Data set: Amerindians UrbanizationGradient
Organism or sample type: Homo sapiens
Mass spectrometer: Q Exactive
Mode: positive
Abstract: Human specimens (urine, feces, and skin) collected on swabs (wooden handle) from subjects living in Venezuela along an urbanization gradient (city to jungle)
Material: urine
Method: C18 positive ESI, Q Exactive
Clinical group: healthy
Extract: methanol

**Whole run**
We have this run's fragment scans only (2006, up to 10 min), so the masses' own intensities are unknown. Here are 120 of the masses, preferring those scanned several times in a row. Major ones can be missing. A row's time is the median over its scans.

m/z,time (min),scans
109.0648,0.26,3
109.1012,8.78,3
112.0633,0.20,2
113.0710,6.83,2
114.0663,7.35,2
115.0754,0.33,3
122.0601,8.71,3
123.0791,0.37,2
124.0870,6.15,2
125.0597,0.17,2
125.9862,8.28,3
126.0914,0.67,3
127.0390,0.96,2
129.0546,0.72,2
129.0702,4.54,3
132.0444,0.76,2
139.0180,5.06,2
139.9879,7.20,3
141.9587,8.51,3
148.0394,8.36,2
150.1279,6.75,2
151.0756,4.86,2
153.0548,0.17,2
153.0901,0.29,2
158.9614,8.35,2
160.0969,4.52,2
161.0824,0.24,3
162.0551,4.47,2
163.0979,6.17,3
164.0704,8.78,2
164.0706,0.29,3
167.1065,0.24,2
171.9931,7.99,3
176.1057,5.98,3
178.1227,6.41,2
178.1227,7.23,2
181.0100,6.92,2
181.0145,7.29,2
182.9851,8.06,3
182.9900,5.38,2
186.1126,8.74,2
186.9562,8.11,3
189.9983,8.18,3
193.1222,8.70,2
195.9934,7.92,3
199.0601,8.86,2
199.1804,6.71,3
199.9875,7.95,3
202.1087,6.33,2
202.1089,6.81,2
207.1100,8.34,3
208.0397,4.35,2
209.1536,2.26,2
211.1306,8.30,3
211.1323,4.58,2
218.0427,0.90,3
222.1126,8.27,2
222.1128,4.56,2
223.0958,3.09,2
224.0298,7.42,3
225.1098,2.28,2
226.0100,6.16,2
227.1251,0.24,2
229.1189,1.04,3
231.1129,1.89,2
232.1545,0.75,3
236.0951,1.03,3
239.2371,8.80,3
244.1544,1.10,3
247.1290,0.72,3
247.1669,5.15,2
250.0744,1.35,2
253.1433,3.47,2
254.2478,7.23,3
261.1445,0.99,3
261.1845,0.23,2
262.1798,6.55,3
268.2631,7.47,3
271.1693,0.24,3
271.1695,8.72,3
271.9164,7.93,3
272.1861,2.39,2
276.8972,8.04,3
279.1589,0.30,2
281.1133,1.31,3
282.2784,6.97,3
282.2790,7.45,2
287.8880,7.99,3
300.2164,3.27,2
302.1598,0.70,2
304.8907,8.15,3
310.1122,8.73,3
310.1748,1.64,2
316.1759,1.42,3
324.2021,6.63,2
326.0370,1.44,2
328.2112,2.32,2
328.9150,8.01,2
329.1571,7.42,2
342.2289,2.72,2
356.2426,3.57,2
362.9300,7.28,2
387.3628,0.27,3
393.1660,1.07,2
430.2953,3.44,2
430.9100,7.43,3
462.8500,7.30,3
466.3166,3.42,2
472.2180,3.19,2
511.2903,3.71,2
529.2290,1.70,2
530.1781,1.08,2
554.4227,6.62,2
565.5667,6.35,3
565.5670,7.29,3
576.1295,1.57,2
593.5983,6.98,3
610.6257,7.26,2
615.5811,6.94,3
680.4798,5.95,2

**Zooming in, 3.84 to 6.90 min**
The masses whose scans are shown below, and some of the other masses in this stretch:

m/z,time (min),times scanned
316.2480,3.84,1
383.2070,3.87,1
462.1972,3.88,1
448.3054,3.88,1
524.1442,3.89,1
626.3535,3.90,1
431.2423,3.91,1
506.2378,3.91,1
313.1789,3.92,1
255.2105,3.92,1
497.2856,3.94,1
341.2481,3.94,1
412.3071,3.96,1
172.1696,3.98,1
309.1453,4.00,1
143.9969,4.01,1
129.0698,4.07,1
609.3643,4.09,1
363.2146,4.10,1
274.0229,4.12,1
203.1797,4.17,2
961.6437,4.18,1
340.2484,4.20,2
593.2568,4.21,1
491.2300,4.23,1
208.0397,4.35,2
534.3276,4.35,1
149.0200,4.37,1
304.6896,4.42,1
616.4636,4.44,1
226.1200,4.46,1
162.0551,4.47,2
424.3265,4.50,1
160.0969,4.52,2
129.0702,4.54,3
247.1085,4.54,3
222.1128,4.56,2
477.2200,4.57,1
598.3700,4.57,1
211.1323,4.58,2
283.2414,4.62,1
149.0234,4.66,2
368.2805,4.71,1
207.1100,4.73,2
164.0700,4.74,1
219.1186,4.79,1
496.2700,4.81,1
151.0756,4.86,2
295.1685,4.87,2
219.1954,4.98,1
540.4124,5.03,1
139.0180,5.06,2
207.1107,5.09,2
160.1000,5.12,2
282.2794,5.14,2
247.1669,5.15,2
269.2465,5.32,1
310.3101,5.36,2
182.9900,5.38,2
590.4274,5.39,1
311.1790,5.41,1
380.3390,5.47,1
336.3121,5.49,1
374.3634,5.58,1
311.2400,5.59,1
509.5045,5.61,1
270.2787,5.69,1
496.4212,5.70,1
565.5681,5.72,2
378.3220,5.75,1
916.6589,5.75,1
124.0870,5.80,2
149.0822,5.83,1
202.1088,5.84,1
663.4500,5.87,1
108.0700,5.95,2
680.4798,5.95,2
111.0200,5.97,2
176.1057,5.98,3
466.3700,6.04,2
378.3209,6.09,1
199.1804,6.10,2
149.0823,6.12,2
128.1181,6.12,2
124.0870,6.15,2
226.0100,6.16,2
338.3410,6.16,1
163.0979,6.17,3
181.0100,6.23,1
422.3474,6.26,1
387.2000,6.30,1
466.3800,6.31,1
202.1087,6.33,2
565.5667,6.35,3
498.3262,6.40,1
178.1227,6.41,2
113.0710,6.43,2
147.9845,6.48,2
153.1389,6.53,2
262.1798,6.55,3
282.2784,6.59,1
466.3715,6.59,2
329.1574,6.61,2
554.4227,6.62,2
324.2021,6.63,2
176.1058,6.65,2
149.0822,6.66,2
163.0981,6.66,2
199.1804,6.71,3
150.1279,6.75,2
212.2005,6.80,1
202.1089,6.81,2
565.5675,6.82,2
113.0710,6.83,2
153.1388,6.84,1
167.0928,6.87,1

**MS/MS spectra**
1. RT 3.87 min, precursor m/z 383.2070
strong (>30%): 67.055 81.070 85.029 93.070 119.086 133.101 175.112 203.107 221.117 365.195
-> Ion formula C20H31O7+; adduct and structure open.
Fragment ions:
67.055 = C5H7+
81.070 = C6H9+
85.029 = C4H5O2+
93.070 = C7H9+
119.086 = C9H11+
133.101 = C10H13+
175.112 = C12H15O+
203.107 = C13H15O2+
221.117 = C13H17O3+
365.195 = C20H29O6+ (H2O lost)

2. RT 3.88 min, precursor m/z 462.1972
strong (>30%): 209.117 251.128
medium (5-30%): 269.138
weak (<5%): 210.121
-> Likely formula C20H28O11 ([M+NH4]+, ion C20H32NO11+).
Fragment ions:
209.117 = C12H17O3+
251.128 = C14H19O4+
269.138 = C14H21O5+

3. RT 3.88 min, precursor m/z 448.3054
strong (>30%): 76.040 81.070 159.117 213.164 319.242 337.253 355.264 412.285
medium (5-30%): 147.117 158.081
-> Neutral formula C26H43NO6 ([M+H-H2O]+); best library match glycocholic acid, SMILES CC(CCC(=O)NCC(=O)O)C1CCC2C3C(O)CC4CC(O)CCC4(C)C3CC(O)C12C. Alternative with the same formula: glycohyocholic acid (CC(CCC(=O)NCC(=O)O)C1CCC2C3C(O)C(O)C4CC(O)CCC4(C)C3CCC12C). (Lipids and lipid-like molecules / Steroids and steroid derivatives).
Fragment ions:
76.040 = C2H6NO2+
81.070 = C6H9+
147.117 = C11H15+
158.081 = C7H12NO3+
159.117 = C12H15+
213.164 = C16H21+
319.242 = C24H31+
337.253 = C24H33O+
355.264 = C24H35O2+ (C2H7NO3 lost)
412.285 = C26H38NO3+ (2 H2O lost)

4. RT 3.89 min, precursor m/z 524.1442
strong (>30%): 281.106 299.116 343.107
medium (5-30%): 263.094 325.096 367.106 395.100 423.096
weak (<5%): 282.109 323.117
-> Formula candidates: C20H32NO11P2+, score 0.54. Under C20H32NO11P2+: assigned product ions: 423.096 C16H25O9P2+, 395.100 C15H25O8P2+, 367.106 C14H25O7P2+, 343.107 C12H25O7P2+, 325.096 C12H23O6P2+, 323.117 C13H25O5P2+, 299.116 C11H25O5P2+, 281.106 C11H23O4P2+. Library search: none.

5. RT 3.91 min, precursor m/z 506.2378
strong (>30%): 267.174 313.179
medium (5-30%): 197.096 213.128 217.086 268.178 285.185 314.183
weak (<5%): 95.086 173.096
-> Likely formula C26H32O9 ([M+NH4]+, ion C26H36NO9+).
Fragment ions:
95.086 = C7H11+
173.096 = C12H13O+
197.096 = C14H13O+
213.128 = C15H17O+
217.086 = C13H13O3+
267.174 = C19H23O+
285.185 = C19H25O2+
313.179 = C20H25O3+

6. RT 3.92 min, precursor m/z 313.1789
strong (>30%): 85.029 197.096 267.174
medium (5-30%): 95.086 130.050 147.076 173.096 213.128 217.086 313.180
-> Ion formula C20H25O3+; adduct and structure open.
Fragment ions:
85.029 = C4H5O2+
95.086 = C7H11+
173.096 = C12H13O+
197.096 = C14H13O+
213.128 = C15H17O+
217.086 = C13H13O3+ (C7H12 lost)
267.174 = C19H23O+ (CH2O2 lost)
313.180 = precursor

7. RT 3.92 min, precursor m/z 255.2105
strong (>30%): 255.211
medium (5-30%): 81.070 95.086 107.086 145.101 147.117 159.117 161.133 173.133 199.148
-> Ion formula C19H27+; adduct and structure open. Likely class: Steroids and steroid derivatives.
Fragment ions:
81.070 = C6H9+
95.086 = C7H11+
107.086 = C8H11+
145.101 = C11H13+
147.117 = C11H15+
159.117 = C12H15+ (C7H12 lost)
161.133 = C12H17+ (C7H10 lost)
173.133 = C13H17+ (C6H10 lost)
199.148 = C15H19+ (C4H8 lost)
255.211 = precursor

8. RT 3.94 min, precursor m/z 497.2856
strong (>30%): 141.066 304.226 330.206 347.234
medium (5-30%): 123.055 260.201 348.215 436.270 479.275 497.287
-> Ion formula C25H41N2O8+; adduct and structure open.
Fragment ions:
123.055 = C6H7N2O+
141.066 = C6H9N2O2+
260.201 = C17H26NO+
304.226 = C19H30NO2+
330.206 = C20H28NO3+
347.234 = C20H31N2O3+
436.270 = C24H38NO6+ (CH3NO2 lost)
479.275 = C25H39N2O7+ (H2O lost)
497.287 = precursor

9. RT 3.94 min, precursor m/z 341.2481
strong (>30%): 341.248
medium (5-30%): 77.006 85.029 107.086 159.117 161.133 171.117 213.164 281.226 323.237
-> Ion formula C23H33O2+; adduct and structure open.
Fragment ions:
85.029 = C4H5O2+
107.086 = C8H11+
159.117 = C12H15+
161.133 = C12H17+
171.117 = C13H15+
213.164 = C16H21+
281.226 = C21H29+ (C2H4O2 lost)
323.237 = C23H31O+ (H2O lost)
341.248 = precursor

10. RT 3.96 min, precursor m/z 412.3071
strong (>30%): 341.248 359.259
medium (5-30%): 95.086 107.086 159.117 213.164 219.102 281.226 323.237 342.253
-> [M+NH4]+ of C23H38O5; best candidate, uncertain: Norcholic acid, CC(CC(=O)O)C1CCC2C3C(O)CC4CC(O)CCC4(C)C3CC(O)C12C.
Structure candidates for C23H38O5 [M+NH4]+, most likely first:
53% Norcholic acid, CC(CC(=O)O)C1CCC2C3C(O)CC4CC(O)CCC4(C)C3CC(O)C12C
8% CC(CCC(=O)O)C1CCC2C1C(O)CC1C2C(O)CC2CC(O)CCC21C
5% CC(CCC(=O)O)C1CCC2C3C(O)CC4CC(O)CCC4C3CC(O)C12C
4% Noravicholic acid, CC(CC(=O)O)C1C(O)CC2C3C(O)CC4CC(O)CCC4(C)C3CCC21C
4% CC(CCC(=O)O)C1C(O)CC2C1CCC1C2C(O)CC2CC(O)CCC21C
26% other
Fragment ions:
95.086 = C7H11+
107.086 = C8H11+
159.117 = C12H15+
213.164 = C16H21+
219.102 = C13H15O3+
281.226 = C21H29+
323.237 = C23H31O+
341.248 = C23H33O2+
359.259 = C23H35O3+ (2 H2O + NH3 lost)

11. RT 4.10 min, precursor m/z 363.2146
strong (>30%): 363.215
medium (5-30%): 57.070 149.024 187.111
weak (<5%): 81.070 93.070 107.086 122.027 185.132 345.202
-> Best ion formula, uncertain: C19H32NaO5+. Another ion of the same compound would help confirm this.
Fragment ions:
57.070 = C4H9+
81.070 = C6H9+
93.070 = C7H9+
107.086 = C8H11+
149.024 = C8H5O3+
185.132 = C14H17+
187.111 = C13H15O+
345.202 = C19H30NaO4+ (H2O lost)
363.215 = precursor

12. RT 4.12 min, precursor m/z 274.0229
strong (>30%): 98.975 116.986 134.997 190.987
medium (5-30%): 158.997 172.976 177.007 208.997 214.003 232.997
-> Reads as calcium adduct ion (CaC8H12NO7+).

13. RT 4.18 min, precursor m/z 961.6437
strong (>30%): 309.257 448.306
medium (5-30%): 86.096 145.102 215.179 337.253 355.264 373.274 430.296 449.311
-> Small ions: 145.102 C11H13+, 86.096 C5H12N+. No formula scored well. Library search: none.

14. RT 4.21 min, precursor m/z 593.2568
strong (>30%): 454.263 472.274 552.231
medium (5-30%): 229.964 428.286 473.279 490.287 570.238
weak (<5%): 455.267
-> Formula candidates: C30H42KN4O4S+, score 0.51. If right, neutral C30H42N4O4S, [M+K]+. Under C30H42KN4O4S+: assigned ions: 552.231 C28H39KN3O4S+, 472.274 C28H39KN3O+, 229.964 C4H5KN3O4S+. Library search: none.

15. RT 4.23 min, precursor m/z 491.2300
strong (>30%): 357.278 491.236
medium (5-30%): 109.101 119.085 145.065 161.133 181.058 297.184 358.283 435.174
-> Small ions: 161.133 C12H17+, 119.085 C9H11+, 109.101 C8H13+. No formula scored well. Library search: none.

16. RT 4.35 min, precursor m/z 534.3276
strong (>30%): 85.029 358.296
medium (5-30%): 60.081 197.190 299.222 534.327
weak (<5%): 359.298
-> Neutral losses: C6H8O6 to 358.296. Formula candidates: C26H48NO10+, score 0.83. Under C26H48NO10+: assigned ions: 358.296 C20H40NO4+, 299.222 C17H31O4+, 197.190 C13H25O+, 85.029 C4H5O2+. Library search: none.

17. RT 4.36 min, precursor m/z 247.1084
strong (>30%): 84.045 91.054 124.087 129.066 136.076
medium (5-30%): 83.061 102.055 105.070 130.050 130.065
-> Likely Antineoplaston A10, O=C1CCC(NC(=O)Cc2ccccc2)C(=O)N1 (C13H14N2O3, [M+H]+). Likely class: Carboxylic acids and derivatives.
Structure candidates, most likely first:
77% Antineoplaston A10, O=C1CCC(NC(=O)Cc2ccccc2)C(=O)N1 as [M+H]+
14% Phenylacetylglutamine, NC(=O)CCC(NC(=O)Cc1ccccc1)C(=O)O as [M+H-H2O]+
9% other
Fragment ions:
83.061 = C4H7N2+
84.045 = C4H6NO+
91.054 = C7H7+ benzyl/tropylium
102.055 = C4H8NO2+
105.070 = C8H9+
129.066 = C5H9N2O2+
130.050 = C5H8NO3+
130.065 = C9H8N+
136.076 = C8H10NO+

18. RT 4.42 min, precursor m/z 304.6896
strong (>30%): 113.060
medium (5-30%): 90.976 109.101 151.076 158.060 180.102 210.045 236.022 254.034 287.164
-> No formula scored well. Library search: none.

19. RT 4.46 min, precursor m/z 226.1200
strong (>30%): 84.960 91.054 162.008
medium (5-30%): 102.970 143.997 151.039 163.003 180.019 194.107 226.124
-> Small ions: 91.054 C7H7+. No formula scored well. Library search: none.

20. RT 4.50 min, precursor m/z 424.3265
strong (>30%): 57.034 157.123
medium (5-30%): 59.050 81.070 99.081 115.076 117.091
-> [M+NH4]+ of C21H42O7; best candidate, uncertain: C=CCOCC(C)OCC(C)OCC(C)OCC(C)OCC(C)OCC(C)O.
Structure candidates for C21H42O7 [M+NH4]+, most likely first:
62% C=CCOCC(C)OCC(C)OCC(C)OCC(C)OCC(C)OCC(C)O
3% C=CCOC(C)COC(C)COC(C)COC(C)COC(C)COC(C)CO (in silico)
35% other
Fragment ions:
57.034 = C3H5O+
59.050 = C3H7O+
81.070 = C6H9+
99.081 = C6H11O+
115.076 = C6H11O2+
117.091 = C6H13O2+
157.123 = C9H17O2+

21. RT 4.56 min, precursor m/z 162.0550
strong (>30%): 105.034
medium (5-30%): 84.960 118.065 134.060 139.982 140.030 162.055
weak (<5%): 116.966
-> Best ion formula, uncertain: C9H8NO2+. Another ion of the same compound would help confirm this.
Fragment ions:
105.034 = C7H5O+ (C2H3NO lost)
118.065 = C8H8N+ (CO2 lost)
134.060 = C8H8NO+ (CO lost)
162.055 = precursor

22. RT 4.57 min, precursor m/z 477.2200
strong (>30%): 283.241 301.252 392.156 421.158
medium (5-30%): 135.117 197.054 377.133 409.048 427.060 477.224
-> Neutral losses: C4H8 to 421.158. Small ions: 135.117 C10H15+. Formula candidates: C22H34N2NaO8+, score 0.09. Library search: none.

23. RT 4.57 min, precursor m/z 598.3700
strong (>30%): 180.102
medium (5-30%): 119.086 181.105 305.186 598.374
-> Small ions: 119.086 C9H11+. Formula candidates: C30H52N3O9+, score 0.18. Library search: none.

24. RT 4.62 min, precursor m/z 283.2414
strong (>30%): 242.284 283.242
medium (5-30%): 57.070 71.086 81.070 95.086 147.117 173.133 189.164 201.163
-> Ion formula C21H31+; adduct and structure open. A better scan would help confirm this.
Structure candidates for C21H34O2 [M+H-2H2O]+, most likely first:
13% C=CC1CCC2C3C(O)CC4CC(O)CCC4(C)C3CCC12C
7% C=CC1CCC2C3CCC4CC(O)CCC4(C)C3CC(O)C12C
80% other
Fragment ions:
57.070 = C4H9+
71.086 = C5H11+
81.070 = C6H9+
95.086 = C7H11+
147.117 = C11H15+
173.133 = C13H17+
189.164 = C14H21+ (C7H10 lost)
201.163 = C15H21+ (C6H10 lost)
283.242 = precursor

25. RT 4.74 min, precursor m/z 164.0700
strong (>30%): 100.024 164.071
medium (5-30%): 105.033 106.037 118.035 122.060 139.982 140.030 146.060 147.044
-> Ion formula C9H10NO2+; adduct and structure open.

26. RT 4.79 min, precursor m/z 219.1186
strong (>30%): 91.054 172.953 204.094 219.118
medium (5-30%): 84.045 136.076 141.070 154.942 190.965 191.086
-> Small ions: 141.070 C11H9+, 91.054 C7H7+. No formula scored well. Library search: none.

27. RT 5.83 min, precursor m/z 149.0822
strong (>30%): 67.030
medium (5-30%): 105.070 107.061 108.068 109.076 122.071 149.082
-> Ion formula C7H9N4+; adduct and structure open.
Fragment ions:
67.030 = C3H3N2+ (C4H6N2 lost)
107.061 = C6H7N2+ (CH2N2 lost)
108.068 = C6H8N2+•
109.076 = C6H9N2+ (CN2 lost)
122.071 = C6H8N3+ (HCN lost)
149.082 = precursor

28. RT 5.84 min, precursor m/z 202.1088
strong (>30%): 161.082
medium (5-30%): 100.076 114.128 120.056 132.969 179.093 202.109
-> Ion formula C10H12N5+; adduct and structure open.
Fragment ions:
120.056 = C6H6N3+ (C4H6N2 lost)
161.082 = C8H9N4+ (C2H3N lost)
202.109 = precursor

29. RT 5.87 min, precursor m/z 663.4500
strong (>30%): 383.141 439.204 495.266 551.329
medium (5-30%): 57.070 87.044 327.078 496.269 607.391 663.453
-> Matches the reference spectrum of Tris(2,4-di-tert-butylphenyl)phosphate. Formula C42H63O4P, ion [M+H]+, structure CC(C)(C)c1ccc(OP(=O)(Oc2ccc(C(C)(C)C)cc2C(C)(C)C)Oc2ccc(C(C)(C)C)cc2C(C)(C)C)c(C(C)(C)C)c1. Compound class: Organic acids and derivatives > Organic phosphoric acids and derivatives.
Fragment ions:
327.078 = C18H16O4P+
383.141 = C22H24O4P+
439.204 = C26H32O4P+
495.266 = C30H40O4P+
551.329 = C34H48O4P+
607.391 = C38H56O4P+ (C4H8 lost)
663.453 = precursor

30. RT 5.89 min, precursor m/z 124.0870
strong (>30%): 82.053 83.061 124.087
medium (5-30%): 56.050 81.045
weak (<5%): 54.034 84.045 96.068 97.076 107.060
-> Ion formula C6H10N3+; adduct and structure open.
Fragment ions:
54.034 = C3H4N+ (C3H6N2 lost)
56.050 = C3H6N+ (C3H4N2 lost)
81.045 = C4H5N2+ (C2H5N lost)
83.061 = C4H7N2+ (C2H3N lost)
97.076 = C5H9N2+ (HCN lost)
107.060 = C6H7N2+ (NH3 lost)
124.087 = precursor

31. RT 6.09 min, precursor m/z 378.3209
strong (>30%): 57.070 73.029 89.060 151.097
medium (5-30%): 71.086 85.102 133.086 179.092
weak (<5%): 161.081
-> Ion formula C20H44NO5+; adduct and structure open.
Fragment ions:
57.070 = C4H9+
71.086 = C5H11+
73.029 = C3H5O2+
85.102 = C6H13+
151.097 = C6H15O4+
161.081 = C7H13O4+
179.092 = C7H15O5+

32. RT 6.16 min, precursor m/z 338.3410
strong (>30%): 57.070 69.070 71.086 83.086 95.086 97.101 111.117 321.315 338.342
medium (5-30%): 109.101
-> FA 22:1 amide, C22H43NO, [M+H]+ (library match). (fatty acid amide).
Fragment ions:
57.070 = C4H9+
69.070 = C5H9+
71.086 = C5H11+
83.086 = C6H11+
95.086 = C7H11+
97.101 = C7H13+
109.101 = C8H13+
111.117 = C8H15+
321.315 = C22H41O+ (NH3 lost)
338.342 = precursor

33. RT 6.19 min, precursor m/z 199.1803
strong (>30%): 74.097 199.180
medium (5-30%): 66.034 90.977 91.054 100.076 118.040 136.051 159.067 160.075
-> Likely formula C11H22N2O ([M+H]+, ion C11H23N2O+). Likely class: Organic carbonic acids and derivatives.
Structure candidates for C11H22N2O [M+H]+, most likely first:
42% 3-cyclohexyl-1,1-diethylurea, CCN(CC)C(=O)NC1CCCCC1
5% 3-(cyclopentylmethyl)-1,1-diethylurea, CCN(CC)C(=O)NCC1CCCC1
53% other
Fragment ions:
66.034 = C4H4N+
74.097 = C4H12N+
91.054 = C7H7+
100.076 = C5H10NO+ (C6H13N lost)
199.180 = precursor

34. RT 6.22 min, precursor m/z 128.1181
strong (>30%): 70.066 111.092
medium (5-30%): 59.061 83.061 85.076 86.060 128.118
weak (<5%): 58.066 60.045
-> Ion formula C6H14N3+; adduct and structure open.
Structure candidates for C6H13N3 [M+H]+, most likely first:
10% 2-(2-methyl-4,5-dihydroimidazol-1-yl)ethanamine, CC1=NCCN1CCN
90% other
Fragment ions:
58.066 = C3H8N+ (C3H6N2 lost)
59.061 = C2H7N2+ (C4H7N lost)
70.066 = C4H8N+ (C2H6N2 lost)
83.061 = C4H7N2+ (C2H7N lost)
85.076 = C4H9N2+ (C2H5N lost)
111.092 = C6H11N2+ (NH3 lost)
128.118 = precursor

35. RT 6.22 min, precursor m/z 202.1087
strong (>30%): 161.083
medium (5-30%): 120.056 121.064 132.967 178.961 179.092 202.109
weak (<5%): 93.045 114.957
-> Ion formula C10H12N5+; adduct and structure open.
Fragment ions:
93.045 = C5H5N2+
120.056 = C6H6N3+ (C4H6N2 lost)
161.083 = C8H9N4+ (C2H3N lost)
202.109 = precursor

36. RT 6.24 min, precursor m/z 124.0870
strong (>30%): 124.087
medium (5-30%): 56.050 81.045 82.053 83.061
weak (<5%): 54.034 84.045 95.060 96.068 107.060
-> Ion formula C6H10N3+; adduct and structure open.
Fragment ions:
54.034 = C3H4N+ (C3H6N2 lost)
56.050 = C3H6N+ (C3H4N2 lost)
81.045 = C4H5N2+ (C2H5N lost)
83.061 = C4H7N2+ (C2H3N lost)
95.060 = C5H7N2+ (CH3N lost)
107.060 = C6H7N2+ (NH3 lost)
124.087 = precursor

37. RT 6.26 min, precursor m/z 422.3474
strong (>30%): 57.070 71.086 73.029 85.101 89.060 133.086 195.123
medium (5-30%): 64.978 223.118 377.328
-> Likely formula C22H44O6 ([M+NH4]+, ion C22H48NO6+). Likely class: Carboxylic acids and derivatives.
Structure candidates for C22H44O6 [M+NH4]+, most likely first:
20% CCCCCCCCCCCCCOCCOCCOCCOCCOC=O (in silico)
80% other
Fragment ions:
57.070 = C4H9+
71.086 = C5H11+
73.029 = C3H5O2+
85.101 = C6H13+
195.123 = C8H19O5+
223.118 = C9H19O6+
377.328 = C21H45O5+ (CH3NO lost)

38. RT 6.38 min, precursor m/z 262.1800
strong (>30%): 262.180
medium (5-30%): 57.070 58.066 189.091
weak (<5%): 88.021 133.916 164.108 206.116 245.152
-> Ion formula C16H24NO2+; adduct and structure open.
Fragment ions:
57.070 = C4H9+
58.066 = C3H8N+
164.108 = C10H14NO+ (C6H10O lost)
189.091 = C12H13O2+ (C4H11N lost)
262.180 = precursor

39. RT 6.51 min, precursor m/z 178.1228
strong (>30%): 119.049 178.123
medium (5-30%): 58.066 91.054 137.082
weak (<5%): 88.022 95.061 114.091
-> Ion formula C11H16NO+; adduct and structure open.
Structure candidates for C11H16NO [M]+, most likely first:
45% trimethyl(phenacyl)azanium, C[N+](C)(C)CC(=O)c1ccccc1
7% (4-formylphenyl)methyl-trimethylazanium, C[N+](C)(C)Cc1ccc(C=O)cc1
4% trimethyl-(2-oxo-1-phenylethyl)azanium, C[N+](C)(C)C(C=O)c1ccccc1
44% other
Fragment ions:
58.066 = C3H8N+
91.054 = C7H7+ (C4H9NO lost)
114.091 = C6H12NO+ (C5H4 lost)
119.049 = C8H7O+ (C3H9N lost)
178.123 = precursor

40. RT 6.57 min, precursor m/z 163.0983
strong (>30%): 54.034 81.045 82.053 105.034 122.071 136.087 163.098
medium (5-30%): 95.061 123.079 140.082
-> Ion formula C8H11N4+; adduct and structure open.
Fragment ions:
54.034 = C3H4N+
81.045 = C4H5N2+ (C4H6N2 lost)
95.061 = C5H7N2+ (C3H4N2 lost)
122.071 = C6H8N3+ (C2H3N lost)
123.079 = C6H9N3+•
136.087 = C7H10N3+ (HCN lost)
163.098 = precursor

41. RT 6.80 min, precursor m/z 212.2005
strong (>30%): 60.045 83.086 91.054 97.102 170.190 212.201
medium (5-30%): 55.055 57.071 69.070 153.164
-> Ion formula C13H26NO+; adduct and structure open.
Fragment ions:
55.055 = C4H7+
57.071 = C4H9+
60.045 = C2H6NO+
69.070 = C5H9+
83.086 = C6H11+
91.054 = C7H7+
97.102 = C7H13+
153.164 = C11H21+ (C2H5NO lost)
170.190 = C11H24N+ (C2H2O lost)
212.201 = precursor

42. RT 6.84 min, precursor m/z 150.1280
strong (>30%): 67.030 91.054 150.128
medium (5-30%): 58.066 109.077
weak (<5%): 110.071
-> Ion formula C10H16N+; adduct and structure open. Likely class: Benzene and substituted derivatives.
Fragment ions:
58.066 = C3H8N+ (C7H8 lost)
91.054 = C7H7+ (C3H9N lost)
150.128 = precursor

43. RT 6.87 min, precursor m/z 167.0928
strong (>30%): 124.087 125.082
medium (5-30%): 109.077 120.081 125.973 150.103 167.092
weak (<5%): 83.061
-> Likely formula C7H10N4O ([M+H]+, ion C7H11N4O+). Likely class: Organonitrogen compounds.
Structure candidates for C7H10N4O [M+H]+, most likely first:
6% CC(=O)Nc1nc(C)nc(C)n1 (in silico)
5% CC(=O)Nc1nnc(C)c(C)n1 (in silico)
4% N-[6-(methylamino)pyrimidin-4-yl]acetamide, CNc1cc(NC(C)=O)ncn1
85% other
Fragment ions:
83.061 = C4H7N2+ (C3H4N2O lost)
109.077 = C6H9N2+ (CH2N2O lost)
124.087 = C6H10N3+ (HNCO lost)
125.082 = C5H9N4+ (C2H2O lost)
167.092 = precursor

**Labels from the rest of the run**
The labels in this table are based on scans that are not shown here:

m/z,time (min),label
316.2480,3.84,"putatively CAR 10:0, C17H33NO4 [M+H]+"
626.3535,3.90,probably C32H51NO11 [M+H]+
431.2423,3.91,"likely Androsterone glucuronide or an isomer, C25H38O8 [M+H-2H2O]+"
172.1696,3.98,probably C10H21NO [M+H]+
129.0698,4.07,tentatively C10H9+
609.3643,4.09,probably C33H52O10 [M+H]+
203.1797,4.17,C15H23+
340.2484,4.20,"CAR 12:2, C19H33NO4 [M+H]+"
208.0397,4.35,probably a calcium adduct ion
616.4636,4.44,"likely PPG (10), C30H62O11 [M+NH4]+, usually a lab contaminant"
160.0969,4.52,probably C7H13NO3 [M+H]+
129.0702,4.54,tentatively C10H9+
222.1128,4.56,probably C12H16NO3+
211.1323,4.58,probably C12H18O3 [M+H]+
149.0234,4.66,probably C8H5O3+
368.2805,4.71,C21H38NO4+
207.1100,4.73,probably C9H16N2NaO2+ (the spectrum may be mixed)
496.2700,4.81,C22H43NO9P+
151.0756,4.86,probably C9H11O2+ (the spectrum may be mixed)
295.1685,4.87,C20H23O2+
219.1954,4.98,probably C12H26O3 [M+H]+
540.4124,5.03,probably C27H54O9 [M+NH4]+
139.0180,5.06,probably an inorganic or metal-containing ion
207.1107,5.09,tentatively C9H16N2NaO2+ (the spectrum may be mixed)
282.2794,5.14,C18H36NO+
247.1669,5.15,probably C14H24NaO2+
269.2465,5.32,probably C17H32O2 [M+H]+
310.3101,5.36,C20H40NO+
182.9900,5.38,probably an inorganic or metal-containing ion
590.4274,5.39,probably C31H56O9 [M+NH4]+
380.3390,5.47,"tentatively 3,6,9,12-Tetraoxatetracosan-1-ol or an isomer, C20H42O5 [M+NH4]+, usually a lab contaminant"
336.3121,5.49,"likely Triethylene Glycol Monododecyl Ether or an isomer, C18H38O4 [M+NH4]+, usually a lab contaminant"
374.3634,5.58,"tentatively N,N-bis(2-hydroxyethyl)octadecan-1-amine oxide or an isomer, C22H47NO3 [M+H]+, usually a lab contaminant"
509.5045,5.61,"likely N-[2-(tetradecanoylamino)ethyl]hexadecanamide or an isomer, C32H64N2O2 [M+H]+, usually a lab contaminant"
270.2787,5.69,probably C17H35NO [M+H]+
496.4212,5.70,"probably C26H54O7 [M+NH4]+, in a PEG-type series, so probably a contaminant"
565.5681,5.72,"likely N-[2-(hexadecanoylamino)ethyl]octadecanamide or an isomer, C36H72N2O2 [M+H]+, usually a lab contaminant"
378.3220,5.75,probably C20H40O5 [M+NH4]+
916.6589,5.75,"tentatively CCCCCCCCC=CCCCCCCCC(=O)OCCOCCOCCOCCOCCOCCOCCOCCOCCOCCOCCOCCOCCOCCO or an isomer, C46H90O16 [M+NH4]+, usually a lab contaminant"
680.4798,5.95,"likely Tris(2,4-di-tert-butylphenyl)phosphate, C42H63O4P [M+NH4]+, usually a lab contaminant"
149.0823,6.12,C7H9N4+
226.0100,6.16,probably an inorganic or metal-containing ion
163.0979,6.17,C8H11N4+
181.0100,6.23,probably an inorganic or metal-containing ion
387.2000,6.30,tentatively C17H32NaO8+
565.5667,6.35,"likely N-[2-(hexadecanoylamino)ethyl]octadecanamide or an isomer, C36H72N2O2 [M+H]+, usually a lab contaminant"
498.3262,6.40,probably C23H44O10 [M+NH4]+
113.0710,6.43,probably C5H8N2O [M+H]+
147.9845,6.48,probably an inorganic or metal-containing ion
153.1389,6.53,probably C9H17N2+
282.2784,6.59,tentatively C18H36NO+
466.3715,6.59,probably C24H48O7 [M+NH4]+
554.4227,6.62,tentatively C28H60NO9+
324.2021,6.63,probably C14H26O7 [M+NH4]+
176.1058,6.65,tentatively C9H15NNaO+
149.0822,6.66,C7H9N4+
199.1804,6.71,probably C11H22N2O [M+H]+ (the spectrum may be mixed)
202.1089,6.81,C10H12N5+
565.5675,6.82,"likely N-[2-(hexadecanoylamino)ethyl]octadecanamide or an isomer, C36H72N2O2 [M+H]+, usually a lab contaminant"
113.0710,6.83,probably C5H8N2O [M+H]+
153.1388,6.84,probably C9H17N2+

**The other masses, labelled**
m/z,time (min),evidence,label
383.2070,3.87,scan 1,C20H31O7+
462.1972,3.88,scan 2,probably C20H28O11 [M+NH4]+
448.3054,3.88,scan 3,"putatively glycocholic acid or an isomer, C26H43NO6 [M+H-H2O]+"
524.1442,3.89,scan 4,unassigned
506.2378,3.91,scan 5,probably C26H32O9 [M+NH4]+
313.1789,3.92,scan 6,C20H25O3+
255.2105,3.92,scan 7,C19H27+
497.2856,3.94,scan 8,C25H41N2O8+
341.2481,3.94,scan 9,C23H33O2+
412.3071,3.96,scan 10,"tentatively Norcholic acid, C23H38O5 [M+NH4]+"
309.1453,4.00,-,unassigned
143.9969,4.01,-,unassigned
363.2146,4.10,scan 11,tentatively C19H32NaO5+
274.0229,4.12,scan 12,probably a calcium adduct ion
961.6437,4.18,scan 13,unassigned
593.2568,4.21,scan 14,unassigned
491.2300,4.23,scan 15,unassigned
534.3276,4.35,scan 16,unassigned
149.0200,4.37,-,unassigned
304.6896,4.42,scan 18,unassigned
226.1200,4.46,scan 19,unassigned
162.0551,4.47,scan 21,tentatively C9H8NO2+
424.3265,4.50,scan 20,"tentatively C=CCOCC(C)OCC(C)OCC(C)OCC(C)OCC(C)OCC(C)O, C21H42O7 [M+NH4]+, usually a lab contaminant"
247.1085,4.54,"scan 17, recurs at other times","likely Antineoplaston A10, C13H14N2O3 [M+H]+ (perhaps background, or a peak's tail)"
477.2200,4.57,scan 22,unassigned
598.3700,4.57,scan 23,unassigned
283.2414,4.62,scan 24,probably C21H31+
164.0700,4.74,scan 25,probably C9H10NO2+
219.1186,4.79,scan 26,unassigned
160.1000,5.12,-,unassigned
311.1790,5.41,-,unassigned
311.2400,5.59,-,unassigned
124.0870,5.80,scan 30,C6H10N3+
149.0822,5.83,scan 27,C7H9N4+
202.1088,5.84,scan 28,C10H12N5+
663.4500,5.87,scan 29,"putatively Tris(2,4-di-tert-butylphenyl)phosphate, C42H63O4P [M+H]+, usually a lab contaminant"
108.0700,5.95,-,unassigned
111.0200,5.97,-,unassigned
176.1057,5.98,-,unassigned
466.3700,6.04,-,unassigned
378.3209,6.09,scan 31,C20H44NO5+
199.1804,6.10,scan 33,probably C11H22N2O [M+H]+
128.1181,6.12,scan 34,C6H14N3+
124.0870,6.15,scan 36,C6H10N3+
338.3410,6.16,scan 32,"putatively FA 22:1 amide, C22H43NO [M+H]+, usually a lab contaminant"
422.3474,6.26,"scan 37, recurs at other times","probably C22H44O6 [M+NH4]+ (perhaps background, or a peak's tail)"
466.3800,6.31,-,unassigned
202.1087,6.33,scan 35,C10H12N5+
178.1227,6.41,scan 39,C11H16NO+
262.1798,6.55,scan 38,C16H24NO2+
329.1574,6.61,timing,probably [M+Na]+ of the molecule that gives 324.2021 (C14H26O7)
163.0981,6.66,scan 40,C8H11N4+
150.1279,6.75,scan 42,C10H16N+
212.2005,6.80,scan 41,C13H26NO+
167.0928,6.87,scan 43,probably C7H10N4O [M+H]+

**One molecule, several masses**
- At 6.63 min, 2 masses probably come from one molecule, C14H26O7: 324.2021 [M+NH4]+ and 329.1574 [M+Na]+.